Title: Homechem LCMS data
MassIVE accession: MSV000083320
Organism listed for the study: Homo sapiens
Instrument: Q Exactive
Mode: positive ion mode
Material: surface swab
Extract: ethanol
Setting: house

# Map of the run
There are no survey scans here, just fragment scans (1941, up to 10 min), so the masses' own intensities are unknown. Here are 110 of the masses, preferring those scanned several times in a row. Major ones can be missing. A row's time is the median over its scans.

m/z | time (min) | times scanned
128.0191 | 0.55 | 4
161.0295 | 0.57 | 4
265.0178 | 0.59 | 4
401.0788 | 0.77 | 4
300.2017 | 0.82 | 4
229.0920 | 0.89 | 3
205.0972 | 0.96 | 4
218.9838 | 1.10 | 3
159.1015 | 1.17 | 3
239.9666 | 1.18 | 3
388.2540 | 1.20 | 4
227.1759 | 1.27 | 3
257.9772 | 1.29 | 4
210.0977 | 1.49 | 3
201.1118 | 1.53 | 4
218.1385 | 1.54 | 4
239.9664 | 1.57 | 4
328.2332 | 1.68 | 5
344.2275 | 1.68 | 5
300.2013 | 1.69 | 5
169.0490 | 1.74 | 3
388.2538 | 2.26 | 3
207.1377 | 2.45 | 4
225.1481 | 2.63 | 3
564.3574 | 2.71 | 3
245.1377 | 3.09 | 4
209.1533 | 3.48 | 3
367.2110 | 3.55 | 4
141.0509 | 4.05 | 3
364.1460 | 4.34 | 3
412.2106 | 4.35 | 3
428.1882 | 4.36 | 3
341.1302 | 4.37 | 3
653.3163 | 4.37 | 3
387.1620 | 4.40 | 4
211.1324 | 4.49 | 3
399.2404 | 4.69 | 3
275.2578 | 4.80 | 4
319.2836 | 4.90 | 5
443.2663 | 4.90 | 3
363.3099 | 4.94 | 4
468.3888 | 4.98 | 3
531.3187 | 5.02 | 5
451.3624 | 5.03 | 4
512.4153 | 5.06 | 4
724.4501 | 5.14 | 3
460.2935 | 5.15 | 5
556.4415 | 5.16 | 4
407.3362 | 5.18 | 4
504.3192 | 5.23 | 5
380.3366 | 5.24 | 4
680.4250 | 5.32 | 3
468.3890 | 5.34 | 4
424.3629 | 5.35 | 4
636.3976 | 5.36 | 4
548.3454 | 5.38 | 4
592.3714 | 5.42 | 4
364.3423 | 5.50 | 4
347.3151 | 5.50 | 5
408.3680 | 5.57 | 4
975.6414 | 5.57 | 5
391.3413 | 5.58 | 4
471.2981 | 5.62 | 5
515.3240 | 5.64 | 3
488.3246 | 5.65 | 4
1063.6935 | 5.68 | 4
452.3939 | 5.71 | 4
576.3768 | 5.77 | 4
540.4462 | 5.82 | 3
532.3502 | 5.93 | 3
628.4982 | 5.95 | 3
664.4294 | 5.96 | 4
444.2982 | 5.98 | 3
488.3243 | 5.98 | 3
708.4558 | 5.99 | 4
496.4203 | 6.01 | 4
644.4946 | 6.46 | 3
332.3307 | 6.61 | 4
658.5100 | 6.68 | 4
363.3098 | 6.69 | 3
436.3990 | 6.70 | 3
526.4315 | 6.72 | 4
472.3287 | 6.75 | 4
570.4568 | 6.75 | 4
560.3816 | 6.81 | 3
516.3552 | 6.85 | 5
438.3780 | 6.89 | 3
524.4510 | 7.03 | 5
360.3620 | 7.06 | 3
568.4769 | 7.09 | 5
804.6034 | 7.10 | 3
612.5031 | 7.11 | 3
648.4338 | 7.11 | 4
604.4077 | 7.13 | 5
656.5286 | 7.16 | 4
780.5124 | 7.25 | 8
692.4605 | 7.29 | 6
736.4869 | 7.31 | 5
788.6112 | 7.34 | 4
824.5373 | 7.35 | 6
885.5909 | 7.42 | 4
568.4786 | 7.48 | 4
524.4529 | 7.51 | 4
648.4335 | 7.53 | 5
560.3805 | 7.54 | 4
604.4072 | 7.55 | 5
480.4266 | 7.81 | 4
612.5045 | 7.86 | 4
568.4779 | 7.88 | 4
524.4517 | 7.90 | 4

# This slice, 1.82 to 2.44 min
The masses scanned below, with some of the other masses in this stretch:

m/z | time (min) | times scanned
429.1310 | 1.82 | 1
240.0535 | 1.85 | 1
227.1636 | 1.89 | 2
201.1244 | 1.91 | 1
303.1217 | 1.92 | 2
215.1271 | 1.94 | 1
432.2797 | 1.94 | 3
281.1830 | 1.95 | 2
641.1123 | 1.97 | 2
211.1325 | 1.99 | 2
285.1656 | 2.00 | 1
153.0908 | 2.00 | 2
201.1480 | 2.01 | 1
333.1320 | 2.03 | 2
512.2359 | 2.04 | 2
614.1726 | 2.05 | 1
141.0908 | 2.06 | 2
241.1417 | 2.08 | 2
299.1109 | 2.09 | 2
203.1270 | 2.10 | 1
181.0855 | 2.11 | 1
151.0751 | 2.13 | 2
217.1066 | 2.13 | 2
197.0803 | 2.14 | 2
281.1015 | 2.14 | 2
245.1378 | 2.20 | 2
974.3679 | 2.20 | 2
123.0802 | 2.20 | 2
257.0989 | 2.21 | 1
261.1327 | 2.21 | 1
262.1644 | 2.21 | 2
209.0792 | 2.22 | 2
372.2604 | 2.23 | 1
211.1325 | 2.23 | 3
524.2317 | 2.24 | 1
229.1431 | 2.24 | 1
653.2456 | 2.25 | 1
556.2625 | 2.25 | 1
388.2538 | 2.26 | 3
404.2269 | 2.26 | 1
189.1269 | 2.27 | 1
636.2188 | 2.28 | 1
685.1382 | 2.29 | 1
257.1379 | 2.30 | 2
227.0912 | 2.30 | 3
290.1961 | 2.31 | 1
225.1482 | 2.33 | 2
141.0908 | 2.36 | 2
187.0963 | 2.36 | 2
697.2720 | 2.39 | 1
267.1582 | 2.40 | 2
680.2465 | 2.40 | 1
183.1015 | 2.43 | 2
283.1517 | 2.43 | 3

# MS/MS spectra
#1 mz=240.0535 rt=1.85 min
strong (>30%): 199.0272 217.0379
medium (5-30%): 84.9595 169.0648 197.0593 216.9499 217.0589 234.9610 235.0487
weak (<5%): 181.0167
Likely metal adduct ion.

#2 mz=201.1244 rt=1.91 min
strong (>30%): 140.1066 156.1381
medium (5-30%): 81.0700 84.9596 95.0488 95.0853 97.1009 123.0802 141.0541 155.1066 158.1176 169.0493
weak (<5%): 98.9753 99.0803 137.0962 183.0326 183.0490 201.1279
By mass alone: 158.1176 C8H16NO2+, 155.1066 C9H15O2+, 141.0541 C7H9O3+, 140.1066 C8H14NO+, 123.0802 C8H11O+, 97.1009 C7H13+, 95.0853 C7H11+, 95.0488 C6H7O+, 81.0700 C6H9+.

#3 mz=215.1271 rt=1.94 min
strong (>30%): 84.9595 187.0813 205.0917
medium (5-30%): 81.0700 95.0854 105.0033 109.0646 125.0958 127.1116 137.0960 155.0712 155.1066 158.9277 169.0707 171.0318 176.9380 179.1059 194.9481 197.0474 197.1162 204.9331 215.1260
Composition C11H19O4+; not identified further. A better scan would help confirm this. Some main peaks are unassigned, so the spectrum may be mixed.

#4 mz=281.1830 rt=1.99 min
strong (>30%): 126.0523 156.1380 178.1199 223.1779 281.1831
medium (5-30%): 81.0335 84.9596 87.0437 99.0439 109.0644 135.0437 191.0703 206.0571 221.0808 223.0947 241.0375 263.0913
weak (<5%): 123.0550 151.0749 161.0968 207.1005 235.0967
C13H26N2NaO3+; most likely C13H26N2O3 as [M+Na]+. No structure assigned. Likely class: Carboxylic acids and derivatives.
Candidates for C13H26N2O3 [M+Na]+, with the chance of each:
  2-[3-(hexanoylamino)propyl-dimethylazaniumyl]acetate, CCCCCC(=O)NCCC[N+](C)(C)CC(=O)[O-] 45%
  something else 55%
Fragment ions:
  281.1831: C13H26N2NaO3+ precursor
  223.1779: C11H24N2NaO+
  178.1199: C9H17NNaO+
  161.0968: C11H13O+
  156.1380: C9H18NO+
  151.0749: C9H11O2+
  135.0437: C8H7O2+
  126.0523: C4H9NNaO2+
  123.0550: C6H7N2O+
  109.0644: C7H9O+
  99.0439: C5H7O2+
  87.0437: C4H7O2+
  81.0335: C5H5O+

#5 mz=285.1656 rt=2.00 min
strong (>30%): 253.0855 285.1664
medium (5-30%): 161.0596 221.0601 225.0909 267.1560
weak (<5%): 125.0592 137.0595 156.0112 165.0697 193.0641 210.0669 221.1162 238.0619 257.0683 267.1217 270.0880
Losses from the precursor: H2O to 267.1560.

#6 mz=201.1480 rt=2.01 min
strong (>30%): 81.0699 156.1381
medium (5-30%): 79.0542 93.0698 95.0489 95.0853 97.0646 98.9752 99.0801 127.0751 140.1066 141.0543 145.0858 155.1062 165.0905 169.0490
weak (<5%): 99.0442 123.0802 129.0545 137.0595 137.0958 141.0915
C11H21O3+; most likely C11H20O3 as [M+H]+. No structure assigned.
Fragment ions:
  155.1062: C9H15O2+
  145.0858: C7H13O3+
  141.0915: C8H13O2+
  137.0958: C9H13O+
  129.0545: C6H9O3+
  127.0751: C7H11O2+
  123.0802: C8H11O+
  99.0801: C6H11O+
  99.0442: C5H7O2+
  97.0646: C6H9O+
  95.0853: C7H11+
  95.0489: C6H7O+
  93.0698: C7H9+
  81.0699: C6H9+
  79.0542: C6H7+

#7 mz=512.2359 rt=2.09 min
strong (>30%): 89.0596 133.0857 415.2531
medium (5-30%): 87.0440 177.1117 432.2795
Likely O=S(=O)(O)OCCOCCOCCOCCOCCOCCOCCOCCOCCO (C18H38O13S, [M+NH4]+).
Candidates for C18H38O13S [M+NH4]+, with the chance of each:
  O=S(=O)(O)OCCOCCOCCOCCOCCOCCOCCOCCOCCO 72%
  something else 28%
Fragment ions:
  415.2531: C18H39O10+ (piece *OCCOCCOCCOCCOCCOCCOCCOCCOCCO)
  177.1117: C8H17O4+ (piece *CCOCCOCCOCCO)
  89.0596: C4H9O2+ (piece *CCOCCO)
  87.0440: C4H7O2+

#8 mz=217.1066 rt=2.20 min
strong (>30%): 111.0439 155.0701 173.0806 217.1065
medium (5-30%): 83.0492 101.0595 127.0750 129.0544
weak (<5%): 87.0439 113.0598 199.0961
Composition C10H17O5+; not identified further.
Fragment ions:
  217.1065: C10H17O5+ precursor
  199.0961: C10H15O4+
  173.0806: C8H13O4+
  155.0701: C8H11O3+
  129.0544: C6H9O3+
  127.0750: C7H11O2+
  113.0598: C6H9O2+
  111.0439: C6H7O2+
  101.0595: C5H9O2+
  87.0439: C4H7O2+
  83.0492: C5H7O+

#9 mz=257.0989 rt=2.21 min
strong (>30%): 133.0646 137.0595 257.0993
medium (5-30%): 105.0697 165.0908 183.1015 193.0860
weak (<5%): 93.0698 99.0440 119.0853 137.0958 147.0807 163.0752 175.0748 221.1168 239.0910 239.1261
Ion formula probably C10H18NaO6+.
Candidates for C10H18O6 [M+Na]+, with the chance of each:
  6-[2-(2-hydroxyethoxy)ethoxy]-6-oxohexanoic acid, O=C(O)CCCCC(=O)OCCOCCO 24%
  something else 76%
Fragment ions:
  257.0993: C10H18NaO6+ precursor
  183.1015: C10H15O3+
  165.0908: C10H13O2+
  163.0752: C10H11O2+
  137.0958: C9H13O+
  137.0595: C8H9O2+
  133.0646: C9H9O+
  119.0853: C9H11+
  105.0697: C8H9+
  99.0440: C5H7O2+
  93.0698: C7H9+

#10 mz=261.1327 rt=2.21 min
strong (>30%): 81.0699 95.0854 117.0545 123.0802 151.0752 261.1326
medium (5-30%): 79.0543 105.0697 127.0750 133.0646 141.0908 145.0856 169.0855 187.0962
Composition C12H21O6+; not identified further.
Fragment ions:
  261.1326: C12H21O6+ precursor
  187.0962: C9H15O4+
  169.0855: C9H13O3+
  151.0752: C9H11O2+
  145.0856: C7H13O3+
  141.0908: C8H13O2+
  133.0646: C9H9O+
  127.0750: C7H11O2+
  123.0802: C8H11O+
  117.0545: C5H9O3+
  105.0697: C8H9+
  95.0854: C7H11+
  81.0699: C6H9+
  79.0543: C6H7+

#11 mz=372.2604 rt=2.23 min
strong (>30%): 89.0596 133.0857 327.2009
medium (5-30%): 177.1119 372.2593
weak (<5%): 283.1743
C16H38NO8+; most likely C16H34O8 as [M+NH4]+. No structure assigned. Likely class: Organooxygen compounds.
Candidates for C16H34O8 [M+NH4]+, with the chance of each:
  CCOCCOCCOCCOCCOCCOCCOCCO 20%
  something else 80%
Fragment ions:
  372.2593: C16H38NO8+ precursor
  327.2009: C14H31O8+
  283.1743: C12H27O7+
  177.1119: C8H17O4+
  89.0596: C4H9O2+

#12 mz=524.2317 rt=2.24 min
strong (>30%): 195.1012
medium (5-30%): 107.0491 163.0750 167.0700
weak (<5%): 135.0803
C22H38NO13+; most likely C22H34O13 as [M+NH4]+. No structure assigned.
Fragment ions:
  195.1012: C11H15O3+
  167.0700: C9H11O3+
  163.0750: C10H11O2+
  135.0803: C9H11O+
  107.0491: C7H7O+

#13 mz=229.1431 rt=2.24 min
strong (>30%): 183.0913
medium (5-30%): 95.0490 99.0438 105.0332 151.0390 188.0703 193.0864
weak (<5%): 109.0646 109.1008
C12H21O4+; most likely C12H20O4 as [M+H]+. No structure assigned. Some main peaks are unassigned, so the spectrum may be mixed.

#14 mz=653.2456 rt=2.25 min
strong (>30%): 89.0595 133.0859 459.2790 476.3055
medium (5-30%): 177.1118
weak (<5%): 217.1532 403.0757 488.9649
By mass alone: 89.0595 C4H9O2+. Possible markers: 89.0595 (polyethylene glycol unit).

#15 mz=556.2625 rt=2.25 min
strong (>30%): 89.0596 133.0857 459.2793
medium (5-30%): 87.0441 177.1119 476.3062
[M+NH4]+ of C20H42O14S; best candidate, uncertain: O=S(=O)(O)OCCOCCOCCOCCOCCOCCOCCOCCOCCOCCO. Likely class: Organic sulfuric acids and derivatives.
Candidates for C20H42O14S [M+NH4]+, with the chance of each:
  O=S(=O)(O)OCCOCCOCCOCCOCCOCCOCCOCCOCCOCCO 65%
  something else 35%
Fragment ions:
  459.2793: C20H43O11+
  177.1119: C8H17O4+
  89.0596: C4H9O2+
  87.0441: C4H7O2+

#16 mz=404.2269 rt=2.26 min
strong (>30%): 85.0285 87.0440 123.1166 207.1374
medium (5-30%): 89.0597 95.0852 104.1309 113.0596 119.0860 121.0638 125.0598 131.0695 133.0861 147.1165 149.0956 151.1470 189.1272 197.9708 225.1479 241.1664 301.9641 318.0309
C19H34NO8+; most likely C19H30O8 as [M+NH4]+. No structure assigned.
Candidates for C19H30O8 [M+NH4]+, with the chance of each:
  CC(=O)C=C(O)C1=C(C)CC(OC2OC(CO)C(O)C(O)C2O)CC1(C)C 23%
  CC(=O)C=CC12OC1(C)CC(OC1OC(CO)C(O)C(O)C1O)CC2(C)C 8%
  Sonchuionoside C, CC(=O)C=CC1=C(C)C(O)C(OC2OC(CO)C(O)C(O)C2O)CC1(C)C 6%
  Citroside A, CC(=O)C=C=C1C(C)(C)CC(O)CC1(C)OC1OC(CO)C(O)C(O)C1O 4%
  something else 59%
Fragment ions:
  225.1479: C13H21O3+
  207.1374: C13H19O2+
  189.1272: C13H17O+
  151.1470: C11H19+
  149.0956: C10H13O+
  147.1165: C11H15+
  131.0695: C6H11O3+
  125.0598: C7H9O2+
  123.1166: C9H15+
  121.0638: C8H9O+
  119.0860: C9H11+
  113.0596: C6H9O2+
  95.0852: C7H11+
  89.0597: C4H9O2+
  87.0440: C4H7O2+
  85.0285: C4H5O2+

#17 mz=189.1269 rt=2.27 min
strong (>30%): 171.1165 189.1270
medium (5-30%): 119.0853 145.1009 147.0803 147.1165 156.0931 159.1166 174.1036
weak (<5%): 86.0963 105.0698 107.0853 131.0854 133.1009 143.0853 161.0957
Composition C13H17O+; not identified further.
Fragment ions:
  189.1270: C13H17O+ precursor
  171.1165: C13H15+
  161.0957: C11H13O+
  159.1166: C12H15+
  156.0931: C12H12+•
  147.1165: C11H15+
  147.0803: C10H11O+
  145.1009: C11H13+
  143.0853: C11H11+
  131.0854: C10H11+
  119.0853: C9H11+
  107.0853: C8H11+
  105.0698: C8H9+

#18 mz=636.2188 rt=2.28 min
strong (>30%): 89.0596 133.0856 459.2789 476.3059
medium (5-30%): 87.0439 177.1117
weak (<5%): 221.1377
By mass alone: 89.0596 C4H9O2+, 87.0439 C4H7O2+. Possible markers: 89.0596 (polyethylene glycol unit).

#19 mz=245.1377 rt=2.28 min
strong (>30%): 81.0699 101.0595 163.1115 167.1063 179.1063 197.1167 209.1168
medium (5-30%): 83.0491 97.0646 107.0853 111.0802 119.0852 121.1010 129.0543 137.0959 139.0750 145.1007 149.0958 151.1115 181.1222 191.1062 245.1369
Composition C12H21O5+; not identified further.
Fragment ions:
  245.1369: C12H21O5+ precursor
  209.1168: C12H17O3+
  197.1167: C11H17O3+
  191.1062: C12H15O2+
  181.1222: C11H17O2+
  179.1063: C11H15O2+
  167.1063: C10H15O2+
  163.1115: C11H15O+
  151.1115: C10H15O+
  149.0958: C10H13O+
  145.1007: C11H13+
  139.0750: C8H11O2+
  137.0959: C9H13O+
  129.0543: C6H9O3+
  121.1010: C9H13+
  119.0852: C9H11+
  111.0802: C7H11O+
  107.0853: C8H11+
  101.0595: C5H9O2+
  97.0646: C6H9O+
  83.0491: C5H7O+
  81.0699: C6H9+

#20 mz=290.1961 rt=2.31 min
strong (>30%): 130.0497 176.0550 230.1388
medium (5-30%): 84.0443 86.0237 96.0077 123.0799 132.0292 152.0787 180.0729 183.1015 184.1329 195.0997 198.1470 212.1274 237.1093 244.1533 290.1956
C14H28NO5+; most likely C14H27NO5 as [M+H]+. No structure assigned.
Fragment ions:
  290.1956: C14H28NO5+ precursor
  244.1533: C12H22NO4+
  230.1388: C11H20NO4+
  212.1274: C11H18NO3+
  184.1329: C10H18NO2+
  176.0550: C6H10NO5+
  132.0292: C4H6NO4+
  130.0497: C5H8NO3+
  123.0799: C8H11O+
  96.0077: C4H2NO2+
  86.0237: C3H4NO2+
  84.0443: C4H6NO+

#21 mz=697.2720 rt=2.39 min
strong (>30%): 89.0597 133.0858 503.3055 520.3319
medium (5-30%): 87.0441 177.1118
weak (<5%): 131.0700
By mass alone: 89.0597 C4H9O2+, 87.0441 C4H7O2+. Possible markers: 89.0597 (polyethylene glycol unit).

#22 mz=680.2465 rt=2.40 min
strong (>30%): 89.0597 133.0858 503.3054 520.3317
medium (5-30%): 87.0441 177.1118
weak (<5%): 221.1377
By mass alone: 89.0597 C4H9O2+, 87.0441 C4H7O2+. Possible markers: 89.0597 (polyethylene glycol unit).

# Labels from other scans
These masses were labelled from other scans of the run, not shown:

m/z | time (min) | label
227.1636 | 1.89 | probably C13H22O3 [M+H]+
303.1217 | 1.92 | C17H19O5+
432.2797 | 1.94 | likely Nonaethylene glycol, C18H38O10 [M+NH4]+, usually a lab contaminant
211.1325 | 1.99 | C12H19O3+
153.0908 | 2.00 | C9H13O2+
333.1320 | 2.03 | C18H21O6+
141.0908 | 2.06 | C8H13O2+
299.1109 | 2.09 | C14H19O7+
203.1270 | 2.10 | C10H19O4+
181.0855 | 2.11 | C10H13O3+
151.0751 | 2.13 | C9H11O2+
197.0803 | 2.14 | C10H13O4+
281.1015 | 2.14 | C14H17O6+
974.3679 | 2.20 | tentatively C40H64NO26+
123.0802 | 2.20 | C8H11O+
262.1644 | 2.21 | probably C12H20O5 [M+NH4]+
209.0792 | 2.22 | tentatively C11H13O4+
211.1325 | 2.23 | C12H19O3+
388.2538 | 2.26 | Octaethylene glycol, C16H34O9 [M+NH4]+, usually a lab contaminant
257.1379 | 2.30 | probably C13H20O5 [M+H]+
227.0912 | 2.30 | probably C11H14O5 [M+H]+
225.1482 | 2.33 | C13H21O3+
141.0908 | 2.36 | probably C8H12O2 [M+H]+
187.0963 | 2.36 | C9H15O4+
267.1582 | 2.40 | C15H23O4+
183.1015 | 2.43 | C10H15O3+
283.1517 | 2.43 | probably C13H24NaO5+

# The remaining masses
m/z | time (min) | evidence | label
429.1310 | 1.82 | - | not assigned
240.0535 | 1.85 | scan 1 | probably a metal adduct ion
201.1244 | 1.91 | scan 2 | not assigned
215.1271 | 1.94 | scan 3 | probably C11H19O4+ (the spectrum may be mixed)
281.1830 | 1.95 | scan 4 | probably C13H26N2O3 [M+Na]+
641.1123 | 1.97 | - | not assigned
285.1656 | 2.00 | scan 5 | not assigned
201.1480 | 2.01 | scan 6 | probably C11H20O3 [M+H]+
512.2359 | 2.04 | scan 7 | likely O=S(=O)(O)OCCOCCOCCOCCOCCOCCOCCOCCOCCO, C18H38O13S [M+NH4]+, usually a lab contaminant
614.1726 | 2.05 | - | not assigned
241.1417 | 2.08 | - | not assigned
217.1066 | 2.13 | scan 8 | C10H17O5+
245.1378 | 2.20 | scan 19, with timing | probably [M+H]+ of the molecule that gives 262.1644 (C12H20O5)
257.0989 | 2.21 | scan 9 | tentatively C10H18NaO6+
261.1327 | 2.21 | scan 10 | C12H21O6+
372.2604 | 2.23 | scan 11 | probably C16H34O8 [M+NH4]+
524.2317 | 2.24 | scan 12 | probably C22H34O13 [M+NH4]+
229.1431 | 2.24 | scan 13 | probably C12H20O4 [M+H]+ (the spectrum may be mixed)
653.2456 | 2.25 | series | likely a PEG-type polymer or detergent, in a series 44.026 Da apart in neutral mass
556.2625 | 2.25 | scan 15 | tentatively O=S(=O)(O)OCCOCCOCCOCCOCCOCCOCCOCCOCCOCCO, C20H42O14S [M+NH4]+, usually a lab contaminant
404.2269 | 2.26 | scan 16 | probably C19H30O8 [M+NH4]+
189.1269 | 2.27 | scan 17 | C13H17O+
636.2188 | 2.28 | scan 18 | not assigned
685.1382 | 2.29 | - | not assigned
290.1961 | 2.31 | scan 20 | probably C14H27NO5 [M+H]+
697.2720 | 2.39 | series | likely a PEG-type polymer or detergent, in a series 44.026 Da apart in neutral mass
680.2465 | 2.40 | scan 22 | not assigned

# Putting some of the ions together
- At 2.21 min, 2 masses probably come from one molecule, C12H20O5: 262.1644 [M+NH4]+ and 245.1378 [M+H]+.